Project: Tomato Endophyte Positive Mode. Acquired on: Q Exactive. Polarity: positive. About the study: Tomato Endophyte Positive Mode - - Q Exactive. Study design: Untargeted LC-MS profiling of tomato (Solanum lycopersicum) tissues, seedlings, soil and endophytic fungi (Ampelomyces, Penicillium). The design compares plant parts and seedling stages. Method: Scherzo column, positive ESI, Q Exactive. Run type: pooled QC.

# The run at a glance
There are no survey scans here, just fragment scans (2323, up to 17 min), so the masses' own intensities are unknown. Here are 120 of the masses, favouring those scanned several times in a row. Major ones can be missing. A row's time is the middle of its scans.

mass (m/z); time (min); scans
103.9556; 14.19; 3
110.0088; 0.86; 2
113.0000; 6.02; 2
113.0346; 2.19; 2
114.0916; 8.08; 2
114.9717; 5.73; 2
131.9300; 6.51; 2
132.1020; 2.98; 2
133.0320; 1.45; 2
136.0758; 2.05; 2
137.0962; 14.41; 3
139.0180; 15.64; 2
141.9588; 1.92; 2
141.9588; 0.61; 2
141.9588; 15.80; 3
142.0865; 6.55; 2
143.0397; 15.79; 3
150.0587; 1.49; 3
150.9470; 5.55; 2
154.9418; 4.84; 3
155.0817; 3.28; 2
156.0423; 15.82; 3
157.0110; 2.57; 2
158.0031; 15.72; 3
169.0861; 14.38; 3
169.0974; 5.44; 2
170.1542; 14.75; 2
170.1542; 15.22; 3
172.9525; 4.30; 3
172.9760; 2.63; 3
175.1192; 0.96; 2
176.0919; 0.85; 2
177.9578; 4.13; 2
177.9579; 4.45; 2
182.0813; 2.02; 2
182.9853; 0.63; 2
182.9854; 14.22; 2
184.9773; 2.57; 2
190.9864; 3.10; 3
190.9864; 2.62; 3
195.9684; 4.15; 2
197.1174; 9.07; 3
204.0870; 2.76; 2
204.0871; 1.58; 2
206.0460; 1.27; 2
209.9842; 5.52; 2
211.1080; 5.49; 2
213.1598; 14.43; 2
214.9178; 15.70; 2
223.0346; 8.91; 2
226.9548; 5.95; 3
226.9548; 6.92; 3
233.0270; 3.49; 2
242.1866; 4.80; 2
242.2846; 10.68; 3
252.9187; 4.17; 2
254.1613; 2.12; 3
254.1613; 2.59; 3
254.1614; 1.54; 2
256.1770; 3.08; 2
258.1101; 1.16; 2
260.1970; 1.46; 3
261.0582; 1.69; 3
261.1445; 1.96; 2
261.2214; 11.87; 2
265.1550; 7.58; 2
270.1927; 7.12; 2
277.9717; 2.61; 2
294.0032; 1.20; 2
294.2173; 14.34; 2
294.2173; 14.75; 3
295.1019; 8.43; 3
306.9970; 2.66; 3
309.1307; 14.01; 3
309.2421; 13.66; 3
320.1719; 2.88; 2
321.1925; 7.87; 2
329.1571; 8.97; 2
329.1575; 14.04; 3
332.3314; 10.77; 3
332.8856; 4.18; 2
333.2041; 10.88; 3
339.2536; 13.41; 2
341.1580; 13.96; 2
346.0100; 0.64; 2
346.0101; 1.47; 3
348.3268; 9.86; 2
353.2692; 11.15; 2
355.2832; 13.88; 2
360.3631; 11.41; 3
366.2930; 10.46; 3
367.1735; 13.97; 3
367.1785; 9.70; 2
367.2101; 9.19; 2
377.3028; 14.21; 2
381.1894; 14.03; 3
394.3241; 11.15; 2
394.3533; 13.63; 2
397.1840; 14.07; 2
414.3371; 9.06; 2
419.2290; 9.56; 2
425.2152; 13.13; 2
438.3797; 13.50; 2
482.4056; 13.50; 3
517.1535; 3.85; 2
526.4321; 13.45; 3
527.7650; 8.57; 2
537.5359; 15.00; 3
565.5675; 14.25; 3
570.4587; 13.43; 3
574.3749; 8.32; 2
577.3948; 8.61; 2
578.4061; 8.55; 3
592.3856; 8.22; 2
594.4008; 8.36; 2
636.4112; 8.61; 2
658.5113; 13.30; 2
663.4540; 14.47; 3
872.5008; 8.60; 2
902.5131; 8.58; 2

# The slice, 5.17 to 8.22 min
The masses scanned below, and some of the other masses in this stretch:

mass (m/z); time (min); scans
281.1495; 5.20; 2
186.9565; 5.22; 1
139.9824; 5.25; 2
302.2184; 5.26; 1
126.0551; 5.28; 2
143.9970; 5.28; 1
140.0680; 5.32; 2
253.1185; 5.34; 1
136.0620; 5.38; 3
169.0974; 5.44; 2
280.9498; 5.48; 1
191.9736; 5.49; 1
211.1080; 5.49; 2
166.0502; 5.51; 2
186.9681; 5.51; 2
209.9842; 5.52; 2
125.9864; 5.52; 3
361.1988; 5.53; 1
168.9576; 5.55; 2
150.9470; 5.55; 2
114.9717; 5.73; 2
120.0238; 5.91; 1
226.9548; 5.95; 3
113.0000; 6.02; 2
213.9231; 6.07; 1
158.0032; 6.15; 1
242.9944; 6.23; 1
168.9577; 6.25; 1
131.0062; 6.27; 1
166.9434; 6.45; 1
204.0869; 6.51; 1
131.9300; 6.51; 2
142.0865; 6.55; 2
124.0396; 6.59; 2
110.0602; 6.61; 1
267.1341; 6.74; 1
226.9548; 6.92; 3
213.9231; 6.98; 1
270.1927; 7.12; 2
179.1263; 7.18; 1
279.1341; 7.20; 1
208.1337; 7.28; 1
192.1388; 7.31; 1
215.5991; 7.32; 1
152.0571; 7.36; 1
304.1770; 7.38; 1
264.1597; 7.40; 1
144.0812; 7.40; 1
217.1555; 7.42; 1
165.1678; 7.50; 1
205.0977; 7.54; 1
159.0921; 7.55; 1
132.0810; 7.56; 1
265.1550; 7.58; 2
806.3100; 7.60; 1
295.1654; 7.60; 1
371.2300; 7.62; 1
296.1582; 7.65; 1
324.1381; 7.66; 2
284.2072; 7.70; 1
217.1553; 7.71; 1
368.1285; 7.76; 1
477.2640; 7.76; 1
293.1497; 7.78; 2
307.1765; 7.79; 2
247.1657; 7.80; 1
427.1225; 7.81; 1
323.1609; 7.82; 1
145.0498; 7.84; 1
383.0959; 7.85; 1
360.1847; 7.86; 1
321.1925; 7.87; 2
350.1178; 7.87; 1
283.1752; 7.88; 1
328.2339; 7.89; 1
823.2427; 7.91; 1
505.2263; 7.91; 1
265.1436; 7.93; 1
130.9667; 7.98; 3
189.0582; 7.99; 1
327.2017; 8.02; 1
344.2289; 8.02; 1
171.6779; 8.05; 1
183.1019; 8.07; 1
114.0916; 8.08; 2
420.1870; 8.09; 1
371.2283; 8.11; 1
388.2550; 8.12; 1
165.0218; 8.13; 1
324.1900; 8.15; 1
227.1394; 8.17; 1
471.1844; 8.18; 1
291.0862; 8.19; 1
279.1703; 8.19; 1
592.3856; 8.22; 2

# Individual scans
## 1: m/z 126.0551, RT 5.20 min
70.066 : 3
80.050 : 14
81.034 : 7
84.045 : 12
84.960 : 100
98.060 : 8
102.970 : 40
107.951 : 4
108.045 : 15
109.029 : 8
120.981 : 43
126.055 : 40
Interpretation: C6H8NO2+; most likely C6H7NO2 as [M+H]+. No structure assigned. Some main peaks are unassigned, so the spectrum may be mixed.

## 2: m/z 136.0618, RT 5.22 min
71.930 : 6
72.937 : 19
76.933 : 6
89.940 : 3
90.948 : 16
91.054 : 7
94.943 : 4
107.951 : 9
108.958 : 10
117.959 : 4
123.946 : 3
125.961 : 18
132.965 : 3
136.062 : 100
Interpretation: Best ion formula, uncertain: C5H6N5+.

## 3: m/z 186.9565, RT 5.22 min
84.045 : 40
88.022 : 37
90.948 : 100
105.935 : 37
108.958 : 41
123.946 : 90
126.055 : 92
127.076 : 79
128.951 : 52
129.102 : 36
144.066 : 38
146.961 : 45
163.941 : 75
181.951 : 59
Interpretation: Likely inorganic or metal-containing ion. Estimated probability 0.80.

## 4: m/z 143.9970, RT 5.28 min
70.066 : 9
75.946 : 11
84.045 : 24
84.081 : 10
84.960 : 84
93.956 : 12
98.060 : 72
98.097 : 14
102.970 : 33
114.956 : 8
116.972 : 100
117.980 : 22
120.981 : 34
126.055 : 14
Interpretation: Likely inorganic or metal-containing ion. This scan alone may not settle the call. Estimated probability 0.78.

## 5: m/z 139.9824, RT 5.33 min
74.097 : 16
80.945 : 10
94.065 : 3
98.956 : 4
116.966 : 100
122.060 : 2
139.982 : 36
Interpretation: Likely inorganic or metal-containing ion. This scan alone may not settle the call. Estimated probability 0.78.

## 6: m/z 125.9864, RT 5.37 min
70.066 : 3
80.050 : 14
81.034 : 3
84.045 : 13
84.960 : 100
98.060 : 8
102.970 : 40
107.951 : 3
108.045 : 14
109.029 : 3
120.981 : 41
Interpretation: Likely calcium adduct ion: CaC3H4NO2+. Estimated probability 0.65.

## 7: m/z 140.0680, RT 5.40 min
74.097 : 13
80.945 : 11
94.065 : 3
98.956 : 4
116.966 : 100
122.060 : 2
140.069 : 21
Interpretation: Likely inorganic or metal-containing ion. Estimated probability 0.80.

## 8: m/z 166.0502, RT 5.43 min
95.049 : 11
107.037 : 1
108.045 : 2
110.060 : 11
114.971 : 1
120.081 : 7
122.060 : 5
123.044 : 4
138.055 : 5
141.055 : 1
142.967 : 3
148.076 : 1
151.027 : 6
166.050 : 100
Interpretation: C8H8NO3+; most likely C8H7NO3 as [M+H]+. No structure assigned. Estimated probability 0.88.
Peak formulas, by exact mass:
  95.049: C6H7O+ (loss of C2HNO2)
  107.037: C6H5NO+•
  108.045: C6H6NO+ (loss of C2H2O2)
  110.060: C6H8NO+ (loss of C2O2)
  122.060: C7H8NO+ (loss of CO2)
  123.044: C7H7O2+ (loss of HNCO)
  138.055: C7H8NO2+ (loss of CO)
  151.027: C7H5NO3+•
  166.050: C8H8NO3+ (precursor)
Possible structures for C8H7NO3 [M+H]+ (probability):
  46% Coixol, COc1ccc2nc(O)oc2c1
  11% 5-methoxy-3H-1,3-benzoxazol-2-one, COc1ccc2oc(=O)[nH]c2c1
  43% other

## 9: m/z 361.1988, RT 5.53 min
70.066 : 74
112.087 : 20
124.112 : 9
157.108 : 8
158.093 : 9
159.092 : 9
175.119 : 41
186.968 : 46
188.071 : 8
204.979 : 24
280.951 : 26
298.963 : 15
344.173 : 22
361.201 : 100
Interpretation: Precursor loses NH3 to 344.173. Low-mass fragments fit 159.092 C10H11N2+, 157.108 C6H13N4O+, 124.112 C8H14N+, 70.066 C4H8N+. Commonly read as 70.066 (proline immonium), though other structures fit.

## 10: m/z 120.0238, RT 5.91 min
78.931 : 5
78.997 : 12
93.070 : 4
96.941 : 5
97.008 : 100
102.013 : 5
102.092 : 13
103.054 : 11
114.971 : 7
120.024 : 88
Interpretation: Unassigned.

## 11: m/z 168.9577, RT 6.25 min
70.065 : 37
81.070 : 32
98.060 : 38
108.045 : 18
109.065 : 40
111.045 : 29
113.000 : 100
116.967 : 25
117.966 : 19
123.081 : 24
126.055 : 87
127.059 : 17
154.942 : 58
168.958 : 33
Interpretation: No annotation.

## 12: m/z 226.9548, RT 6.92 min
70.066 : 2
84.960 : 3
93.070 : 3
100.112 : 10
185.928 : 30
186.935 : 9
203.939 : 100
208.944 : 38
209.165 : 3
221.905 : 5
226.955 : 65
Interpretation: Likely inorganic or metal-containing ion. Estimated probability 0.80.

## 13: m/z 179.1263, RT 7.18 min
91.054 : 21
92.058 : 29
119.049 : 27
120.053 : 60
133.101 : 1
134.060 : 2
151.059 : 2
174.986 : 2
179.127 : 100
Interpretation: Composition C11H16NO+; not identified further. The selected precursor is its M+1 isotope peak.

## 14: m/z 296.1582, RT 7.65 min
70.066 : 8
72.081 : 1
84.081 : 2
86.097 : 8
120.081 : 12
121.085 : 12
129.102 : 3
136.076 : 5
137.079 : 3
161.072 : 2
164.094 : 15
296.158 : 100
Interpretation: Low-mass fragments fit 129.102 C6H13N2O+, 86.097 C5H12N+, 84.081 C5H10N+, 72.081 C4H10N+, 70.066 C4H8N+. Commonly read as 86.097 (leucine or isoleucine immonium), 70.066 (proline immonium), though other structures fit.

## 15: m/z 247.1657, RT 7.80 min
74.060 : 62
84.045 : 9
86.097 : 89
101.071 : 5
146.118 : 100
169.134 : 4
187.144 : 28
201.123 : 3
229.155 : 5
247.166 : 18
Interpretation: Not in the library, but it fragments like Thr-Ile (CCC(C)C(NC(=O)C(N)C(C)O)C(=O)O) offset by +14.0157 = +CH2. So [M+H]+ of C11H22N2O4. Reads as one more CH2 (methylated form or homolog). The link is tentative.
Peak formulas, by exact mass:
  74.060: C3H8NO+
  84.045: C4H6NO+
  86.097: C5H12N+
  101.071: C4H9N2O+
  146.118: C7H16NO2+
  169.134: C9H17N2O+ (loss of C2H6O3)
  187.144: C9H19N2O2+ (loss of C2H4O2)
  229.155: C11H21N2O3+ (loss of H2O)
  247.166: C11H23N2O4+ (precursor)

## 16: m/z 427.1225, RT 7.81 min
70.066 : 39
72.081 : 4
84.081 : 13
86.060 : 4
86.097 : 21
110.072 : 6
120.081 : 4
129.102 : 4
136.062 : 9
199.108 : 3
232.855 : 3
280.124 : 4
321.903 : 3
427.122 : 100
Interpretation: Low-mass fragments fit 120.081 C8H10N+, 110.072 C5H8N3+, 86.097 C5H12N+, 86.060 C4H8NO+, 84.081 C5H10N+, 72.081 C4H10N+, 70.066 C4H8N+. Commonly read as 86.097 (leucine or isoleucine immonium), 84.081 (lysine or pipecolate immonium), 70.066 (proline immonium), though other structures fit.

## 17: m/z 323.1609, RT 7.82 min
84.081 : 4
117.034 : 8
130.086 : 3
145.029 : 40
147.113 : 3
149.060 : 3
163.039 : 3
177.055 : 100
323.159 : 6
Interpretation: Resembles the [M+H]+ spectrum of Feruloylputrescine (COc1cc(C=CC(=O)NCCCCN)ccc1O, m/z 265.1547); the precursor differs by +C2H2O2. Ion C16H23N2O5+, neutral C16H22N2O5. The scaffold is a hypothesis.
Peak formulas, by exact mass:
  117.034: C8H5O+
  130.086: C6H12NO2+
  145.029: C9H5O2+
  147.113: C6H15N2O2+
  149.060: C9H9O2+
  163.039: C9H7O3+
  177.055: C10H9O3+
  323.159: C16H23N2O5+ (precursor)

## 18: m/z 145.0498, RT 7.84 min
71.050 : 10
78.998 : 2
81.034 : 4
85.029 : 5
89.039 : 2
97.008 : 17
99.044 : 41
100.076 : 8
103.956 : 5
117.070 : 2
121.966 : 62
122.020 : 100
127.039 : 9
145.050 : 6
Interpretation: Composition C6H9O4+; not identified further. Some main peaks are unassigned, so the spectrum may be mixed.

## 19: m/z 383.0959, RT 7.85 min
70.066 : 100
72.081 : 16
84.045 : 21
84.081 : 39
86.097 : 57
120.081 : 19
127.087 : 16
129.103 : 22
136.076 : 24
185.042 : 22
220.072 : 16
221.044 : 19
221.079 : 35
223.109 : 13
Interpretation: Precursor loses C6H10O5 to 221.044. Low-mass fragments fit 129.103 C6H13N2O+, 120.081 C8H10N+, 86.097 C5H12N+, 84.081 C5H10N+, 84.045 C4H6NO+, 72.081 C4H10N+, 70.066 C4H8N+. Commonly read as 120.081 (phenylalanine immonium), 86.097 (leucine or isoleucine immonium), 84.081 (lysine or pipecolate immonium), though other structures fit.

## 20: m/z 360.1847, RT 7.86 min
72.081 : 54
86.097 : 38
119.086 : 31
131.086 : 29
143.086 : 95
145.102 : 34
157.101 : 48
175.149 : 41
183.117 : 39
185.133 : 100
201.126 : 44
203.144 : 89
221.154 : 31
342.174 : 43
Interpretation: Best ion formula, uncertain: C17H30NO5S+. Estimated probability 0.50.
Peak formulas, by exact mass:
  72.081: C4H10N+
  86.097: C5H12N+
  119.086: C9H11+
  131.086: C10H11+
  143.086: C11H11+
  145.102: C11H13+
  157.101: C12H13+
  175.149: C13H19+
  183.117: C14H15+
  185.133: C14H17+
  203.144: C14H19O+
  221.154: C14H21O2+
  342.174: C17H28NO4S+ (loss of H2O)

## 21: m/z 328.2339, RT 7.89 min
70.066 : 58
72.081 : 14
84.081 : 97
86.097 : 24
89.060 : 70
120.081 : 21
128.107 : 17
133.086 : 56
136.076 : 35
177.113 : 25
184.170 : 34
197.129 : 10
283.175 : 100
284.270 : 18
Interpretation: Best ion formula, uncertain: C14H34NO7+. This scan alone may not settle the call. Estimated probability 0.86.
Peak formulas, by exact mass:
  89.060: C4H9O2+
  133.086: C6H13O3+
  177.113: C8H17O4+
  184.170: C11H22NO+
  283.175: C12H27O7+ (loss of C2H7N)

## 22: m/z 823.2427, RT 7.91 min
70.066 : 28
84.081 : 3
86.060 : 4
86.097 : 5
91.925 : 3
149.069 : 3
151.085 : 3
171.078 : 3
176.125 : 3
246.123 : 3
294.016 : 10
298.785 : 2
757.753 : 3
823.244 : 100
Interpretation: Low-mass fragments fit 86.097 C5H12N+, 86.060 C4H8NO+, 84.081 C5H10N+, 70.066 C4H8N+. Commonly read as 86.097 (leucine or isoleucine immonium), 70.066 (proline immonium), though other structures fit.

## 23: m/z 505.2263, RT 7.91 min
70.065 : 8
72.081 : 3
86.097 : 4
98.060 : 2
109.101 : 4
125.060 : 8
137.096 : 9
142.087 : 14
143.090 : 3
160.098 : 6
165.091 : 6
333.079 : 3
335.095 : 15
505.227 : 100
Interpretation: Low-mass fragments fit 160.098 C7H14NO3+, 142.087 C7H12NO2+, 137.096 C9H13O+, 125.060 C7H9O2+, 109.101 C8H13+, 98.060 C5H8NO+, 86.097 C5H12N+, 72.081 C4H10N+, 70.065 C4H8N+. Commonly read as 86.097 (leucine or isoleucine immonium), 70.065 (proline immonium), though other structures fit.

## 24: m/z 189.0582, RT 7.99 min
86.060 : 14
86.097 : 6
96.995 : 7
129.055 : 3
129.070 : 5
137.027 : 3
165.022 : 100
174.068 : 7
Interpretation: Unassigned.

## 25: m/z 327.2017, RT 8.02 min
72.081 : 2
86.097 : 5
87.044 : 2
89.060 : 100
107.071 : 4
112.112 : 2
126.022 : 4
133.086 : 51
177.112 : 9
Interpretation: heptaethylene glycol, OCCOCCOCCOCCOCCOCCOCCO; C14H30O8, [M+H]+. No standard was run. Estimated probability 0.96.
Peak formulas, by exact mass:
  89.060: C4H9O2+ (*CCOCCO)
  107.071: C4H11O3+ (*OCCOCCO)
  133.086: C6H13O3+ (*CCOCCOCCO)
  177.112: C8H17O4+ (*CCOCCOCCOCCO)
Possible structures for C14H30O8 [M+H]+ (probability):
  96% heptaethylene glycol, OCCOCCOCCOCCOCCOCCOCCO
  4% other

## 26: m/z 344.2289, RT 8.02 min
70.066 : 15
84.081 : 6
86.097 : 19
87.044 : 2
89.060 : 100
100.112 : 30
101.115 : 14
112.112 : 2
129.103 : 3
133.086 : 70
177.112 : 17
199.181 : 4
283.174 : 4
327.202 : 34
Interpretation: Appears at about the same time as scan 25, and together they fit one molecule, C14H30O8, as [M+H]+ there and [M+NH4]+ here. The ion is then C14H34NO8+.
Peak formulas, by exact mass:
  89.060: C4H9O2+
  133.086: C6H13O3+
  177.112: C8H17O4+
  327.202: C14H31O8+ (loss of NH3)

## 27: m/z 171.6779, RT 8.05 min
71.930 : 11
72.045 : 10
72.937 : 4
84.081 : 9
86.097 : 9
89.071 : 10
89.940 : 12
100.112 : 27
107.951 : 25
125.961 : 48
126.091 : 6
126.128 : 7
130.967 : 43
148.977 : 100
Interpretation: Unassigned.

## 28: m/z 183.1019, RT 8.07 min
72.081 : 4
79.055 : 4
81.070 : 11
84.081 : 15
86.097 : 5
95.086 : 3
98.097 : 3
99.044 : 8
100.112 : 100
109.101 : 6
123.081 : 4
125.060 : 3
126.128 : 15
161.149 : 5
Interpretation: Low-mass fragments fit 109.101 C8H13+, 99.044 C5H7O2+, 81.070 C6H9+.

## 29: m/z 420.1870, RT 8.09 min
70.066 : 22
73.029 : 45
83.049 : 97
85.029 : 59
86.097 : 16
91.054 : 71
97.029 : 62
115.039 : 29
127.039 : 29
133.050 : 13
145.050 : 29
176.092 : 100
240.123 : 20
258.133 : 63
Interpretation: Composition C18H30NO10+; not identified further. Estimated probability 1.00.
Peak formulas, by exact mass:
  70.066: C4H8N+
  73.029: C3H5O2+
  83.049: C5H7O+
  85.029: C4H5O2+
  86.097: C5H12N+
  91.054: C7H7+
  97.029: C5H5O2+
  115.039: C5H7O3+
  127.039: C6H7O3+
  133.050: C5H9O4+
  145.050: C6H9O4+
  176.092: C7H14NO4+
  240.123: C12H18NO4+
  258.133: C12H20NO5+

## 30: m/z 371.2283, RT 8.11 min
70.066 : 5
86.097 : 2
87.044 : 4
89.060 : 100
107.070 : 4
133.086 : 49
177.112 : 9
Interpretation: Octaethylene glycol, OCCOCCOCCOCCOCCOCCOCCOCCO; C16H34O9, [M+H]+. No standard was run. Estimated probability 0.92.
Peak formulas, by exact mass:
  89.060: C4H9O2+ (*CCOCCO)
  107.070: C4H11O3+ (*OCCOCCO)
  133.086: C6H13O3+ (*CCOCCOCCO)
  177.112: C8H17O4+ (*CCOCCOCCOCCO)
Possible structures for C16H34O9 [M+H]+ (probability):
  92% Octaethylene glycol, OCCOCCOCCOCCOCCOCCOCCOCCO
  8% other

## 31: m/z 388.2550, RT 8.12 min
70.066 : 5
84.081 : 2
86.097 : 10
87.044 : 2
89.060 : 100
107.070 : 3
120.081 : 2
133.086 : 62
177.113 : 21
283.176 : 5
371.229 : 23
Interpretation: Comes out with scan 30, and the two masses fit one molecule, C16H34O9, as [M+H]+ there and [M+NH4]+ here. [M+NH4]+ of C16H34O9, probably Octaethylene glycol, OCCOCCOCCOCCOCCOCCOCCOCCO. Estimated probability 0.90.
Peak formulas, by exact mass:
  89.060: C4H9O2+ (*CCOCCO)
  133.086: C6H13O3+ (*CCOCCOCCO)
  177.113: C8H17O4+ (*CCOCCOCCOCCO)
  283.176: C12H27O7+ (*OCCOCCOCCOCCOCCOCCO)
  371.229: C16H35O9+ (loss of NH3)
Possible structures for C16H34O9 [M+NH4]+ (probability):
  90% Octaethylene glycol, OCCOCCOCCOCCOCCOCCOCCOCCO
  10% other

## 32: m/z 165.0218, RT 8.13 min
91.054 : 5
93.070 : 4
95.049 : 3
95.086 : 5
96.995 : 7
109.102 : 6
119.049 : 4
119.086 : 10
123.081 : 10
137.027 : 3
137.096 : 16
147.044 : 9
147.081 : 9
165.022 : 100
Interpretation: Precursor loses CO to 137.027.

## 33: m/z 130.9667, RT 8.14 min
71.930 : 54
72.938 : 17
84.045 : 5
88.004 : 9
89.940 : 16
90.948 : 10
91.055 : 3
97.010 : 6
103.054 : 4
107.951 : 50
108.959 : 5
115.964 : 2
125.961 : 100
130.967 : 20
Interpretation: Likely inorganic or metal-containing ion. Estimated probability 0.80.

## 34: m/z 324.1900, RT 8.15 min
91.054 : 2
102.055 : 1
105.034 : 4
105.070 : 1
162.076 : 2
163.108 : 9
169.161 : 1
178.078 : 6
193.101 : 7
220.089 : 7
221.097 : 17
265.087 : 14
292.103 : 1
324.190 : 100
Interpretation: Composition C14H27N3NaO4+; not identified further. Another ion of the same compound would help confirm this.

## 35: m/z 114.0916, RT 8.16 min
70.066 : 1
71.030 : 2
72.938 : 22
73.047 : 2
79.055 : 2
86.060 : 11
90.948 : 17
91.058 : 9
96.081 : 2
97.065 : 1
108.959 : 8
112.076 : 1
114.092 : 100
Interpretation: Best ion formula, uncertain: C6H12NO+.

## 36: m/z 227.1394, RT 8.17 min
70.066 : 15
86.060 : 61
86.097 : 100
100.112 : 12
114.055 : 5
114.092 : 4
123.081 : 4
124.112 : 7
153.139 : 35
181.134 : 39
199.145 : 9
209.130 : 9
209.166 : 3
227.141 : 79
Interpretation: [M+H]+ of C11H18N2O3. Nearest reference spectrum cyclo(L-Leu-L-4-Hyp), CC(C)CC1NC(=O)C2CC(O)CN2C1=O; the fit is partial, so an isomer is as likely.
Peak formulas, by exact mass:
  86.060: C4H8NO+
  86.097: C5H12N+
  114.055: C5H8NO2+
  114.092: C6H12NO+
  153.139: C9H17N2+ (loss of C2H2O3)
  181.134: C10H17N2O+ (loss of CH2O2)
  199.145: C10H19N2O2+ (loss of CO)
  227.141: C11H19N2O3+ (precursor)

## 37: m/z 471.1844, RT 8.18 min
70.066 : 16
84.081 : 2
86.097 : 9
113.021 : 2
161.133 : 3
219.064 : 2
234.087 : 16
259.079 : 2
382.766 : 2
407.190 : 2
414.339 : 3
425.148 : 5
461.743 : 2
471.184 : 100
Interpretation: Low-mass fragments fit 161.133 C12H17+, 86.097 C5H12N+, 84.081 C5H10N+, 70.066 C4H8N+. Commonly read as 86.097 (leucine or isoleucine immonium), 70.066 (proline immonium), though other structures fit.

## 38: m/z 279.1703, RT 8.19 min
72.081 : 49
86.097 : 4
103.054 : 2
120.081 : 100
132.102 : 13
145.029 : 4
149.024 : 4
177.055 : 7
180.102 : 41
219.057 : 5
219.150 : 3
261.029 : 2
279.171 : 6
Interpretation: C15H23N2O3+; most likely C15H22N2O3 as [M+H]+. No structure assigned. Estimated probability 0.85.
Peak formulas, by exact mass:
  72.081: C4H10N+
  120.081: C8H10N+
  132.102: C6H14NO2+
  145.029: C9H5O2+
  149.024: C8H5O3+
  177.055: C10H9O3+
  180.102: C10H14NO2+ (loss of C5H9NO)
  279.171: C15H23N2O3+ (precursor)

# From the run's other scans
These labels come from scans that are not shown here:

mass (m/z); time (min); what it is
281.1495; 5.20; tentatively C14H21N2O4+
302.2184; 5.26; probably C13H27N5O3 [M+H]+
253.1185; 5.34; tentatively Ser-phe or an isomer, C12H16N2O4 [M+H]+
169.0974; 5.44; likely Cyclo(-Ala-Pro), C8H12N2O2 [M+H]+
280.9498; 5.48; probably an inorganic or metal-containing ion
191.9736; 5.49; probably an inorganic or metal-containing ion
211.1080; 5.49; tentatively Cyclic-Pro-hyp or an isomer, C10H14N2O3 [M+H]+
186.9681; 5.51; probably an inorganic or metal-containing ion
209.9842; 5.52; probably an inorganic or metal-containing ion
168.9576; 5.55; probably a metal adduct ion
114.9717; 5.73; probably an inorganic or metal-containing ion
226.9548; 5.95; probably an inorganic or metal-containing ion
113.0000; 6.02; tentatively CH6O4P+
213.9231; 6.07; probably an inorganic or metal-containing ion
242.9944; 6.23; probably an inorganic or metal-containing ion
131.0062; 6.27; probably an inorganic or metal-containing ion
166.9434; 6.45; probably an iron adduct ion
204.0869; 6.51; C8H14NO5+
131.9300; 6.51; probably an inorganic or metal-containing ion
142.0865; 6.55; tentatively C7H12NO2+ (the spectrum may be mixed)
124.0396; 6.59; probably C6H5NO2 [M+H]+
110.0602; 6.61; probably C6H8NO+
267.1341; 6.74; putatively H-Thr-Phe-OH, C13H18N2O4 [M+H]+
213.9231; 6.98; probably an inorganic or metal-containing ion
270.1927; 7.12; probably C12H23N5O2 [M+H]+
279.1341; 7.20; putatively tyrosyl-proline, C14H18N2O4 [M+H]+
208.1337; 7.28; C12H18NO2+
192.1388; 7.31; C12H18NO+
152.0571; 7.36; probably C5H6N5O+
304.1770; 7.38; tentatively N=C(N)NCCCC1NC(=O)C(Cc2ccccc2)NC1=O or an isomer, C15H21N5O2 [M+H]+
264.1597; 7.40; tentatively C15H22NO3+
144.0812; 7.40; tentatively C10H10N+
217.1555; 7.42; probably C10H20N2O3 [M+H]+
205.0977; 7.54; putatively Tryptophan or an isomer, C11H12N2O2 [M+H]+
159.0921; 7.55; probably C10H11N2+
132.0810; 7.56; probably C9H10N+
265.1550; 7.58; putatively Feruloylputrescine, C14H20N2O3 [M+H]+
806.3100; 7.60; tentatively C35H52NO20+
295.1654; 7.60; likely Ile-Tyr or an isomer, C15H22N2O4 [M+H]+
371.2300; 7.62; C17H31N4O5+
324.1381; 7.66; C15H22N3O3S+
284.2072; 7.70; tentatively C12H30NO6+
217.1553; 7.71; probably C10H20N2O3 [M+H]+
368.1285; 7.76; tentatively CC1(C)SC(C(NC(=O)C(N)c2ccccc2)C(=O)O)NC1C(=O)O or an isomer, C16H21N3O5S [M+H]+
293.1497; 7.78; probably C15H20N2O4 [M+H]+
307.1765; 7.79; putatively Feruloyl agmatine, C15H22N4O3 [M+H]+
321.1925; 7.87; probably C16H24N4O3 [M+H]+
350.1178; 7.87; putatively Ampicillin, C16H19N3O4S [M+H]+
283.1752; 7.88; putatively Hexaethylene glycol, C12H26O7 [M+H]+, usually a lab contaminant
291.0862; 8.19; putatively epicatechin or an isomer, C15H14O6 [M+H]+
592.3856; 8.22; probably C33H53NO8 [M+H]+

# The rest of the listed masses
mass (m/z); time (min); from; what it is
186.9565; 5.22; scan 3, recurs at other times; probably an inorganic or metal-containing ion (perhaps background, or a peak's tail)
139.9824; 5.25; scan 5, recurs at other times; probably an inorganic or metal-containing ion (perhaps background, or a peak's tail)
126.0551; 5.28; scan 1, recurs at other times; probably C6H7NO2 [M+H]+ (the spectrum may be mixed) (perhaps background, or a peak's tail)
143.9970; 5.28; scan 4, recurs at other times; probably an inorganic or metal-containing ion (perhaps background, or a peak's tail)
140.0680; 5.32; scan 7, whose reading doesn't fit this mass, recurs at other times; unknown (perhaps background, or a peak's tail)
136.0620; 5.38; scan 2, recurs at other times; tentatively C5H6N5+ (perhaps background, or a peak's tail)
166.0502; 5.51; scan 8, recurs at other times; probably C8H7NO3 [M+H]+ (perhaps background, or a peak's tail)
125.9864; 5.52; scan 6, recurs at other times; probably a calcium adduct ion (perhaps background, or a peak's tail)
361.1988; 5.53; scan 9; unknown
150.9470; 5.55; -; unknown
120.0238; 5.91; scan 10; unknown
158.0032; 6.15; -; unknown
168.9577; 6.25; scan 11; unknown
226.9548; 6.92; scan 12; probably an inorganic or metal-containing ion
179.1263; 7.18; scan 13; perhaps an isotope peak of C11H16NO+
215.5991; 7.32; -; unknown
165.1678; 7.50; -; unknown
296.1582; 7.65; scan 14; unknown
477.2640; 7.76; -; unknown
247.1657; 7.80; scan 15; probably C11H22N2O4 [M+H]+
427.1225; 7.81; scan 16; unknown
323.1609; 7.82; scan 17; probably C16H22N2O5 [M+H]+
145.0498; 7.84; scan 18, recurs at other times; probably C6H9O4+ (the spectrum may be mixed) (perhaps background, or a peak's tail)
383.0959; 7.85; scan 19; unknown
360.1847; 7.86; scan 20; tentatively C17H30NO5S+
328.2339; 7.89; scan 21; tentatively C14H34NO7+
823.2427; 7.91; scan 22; unknown
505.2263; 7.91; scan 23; unknown
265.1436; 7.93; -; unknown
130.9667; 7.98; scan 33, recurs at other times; probably an inorganic or metal-containing ion (perhaps background, or a peak's tail)
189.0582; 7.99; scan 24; unknown
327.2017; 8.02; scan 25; heptaethylene glycol, C14H30O8 [M+H]+, usually a lab contaminant
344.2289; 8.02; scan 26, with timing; probably [M+NH4]+ of the molecule that gives 327.2017 (heptaethylene glycol), usually a lab contaminant
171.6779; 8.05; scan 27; unknown
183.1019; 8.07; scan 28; unknown
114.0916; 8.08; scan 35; tentatively C6H12NO+
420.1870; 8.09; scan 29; C18H30NO10+
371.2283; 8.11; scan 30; Octaethylene glycol, C16H34O9 [M+H]+, usually a lab contaminant
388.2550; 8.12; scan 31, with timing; probably [M+NH4]+ of the molecule that gives 371.2283 (Octaethylene glycol), usually a lab contaminant
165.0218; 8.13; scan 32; unknown
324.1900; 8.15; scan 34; probably C14H27N3NaO4+
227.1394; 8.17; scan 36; tentatively cyclo(L-Leu-L-4-Hyp) or an isomer, C11H18N2O3 [M+H]+
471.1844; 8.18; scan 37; unknown
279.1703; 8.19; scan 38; probably C15H22N2O3 [M+H]+

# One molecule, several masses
- At 8.02 min, 2 masses probably come from one molecule, heptaethylene glycol (C14H30O8), usually a lab contaminant: 327.2017 [M+H]+ and 344.2289 [M+NH4]+.
- At 8.11 min, 2 masses probably come from one molecule, Octaethylene glycol (C16H34O9), usually a lab contaminant: 371.2283 [M+H]+ and 388.2550 [M+NH4]+.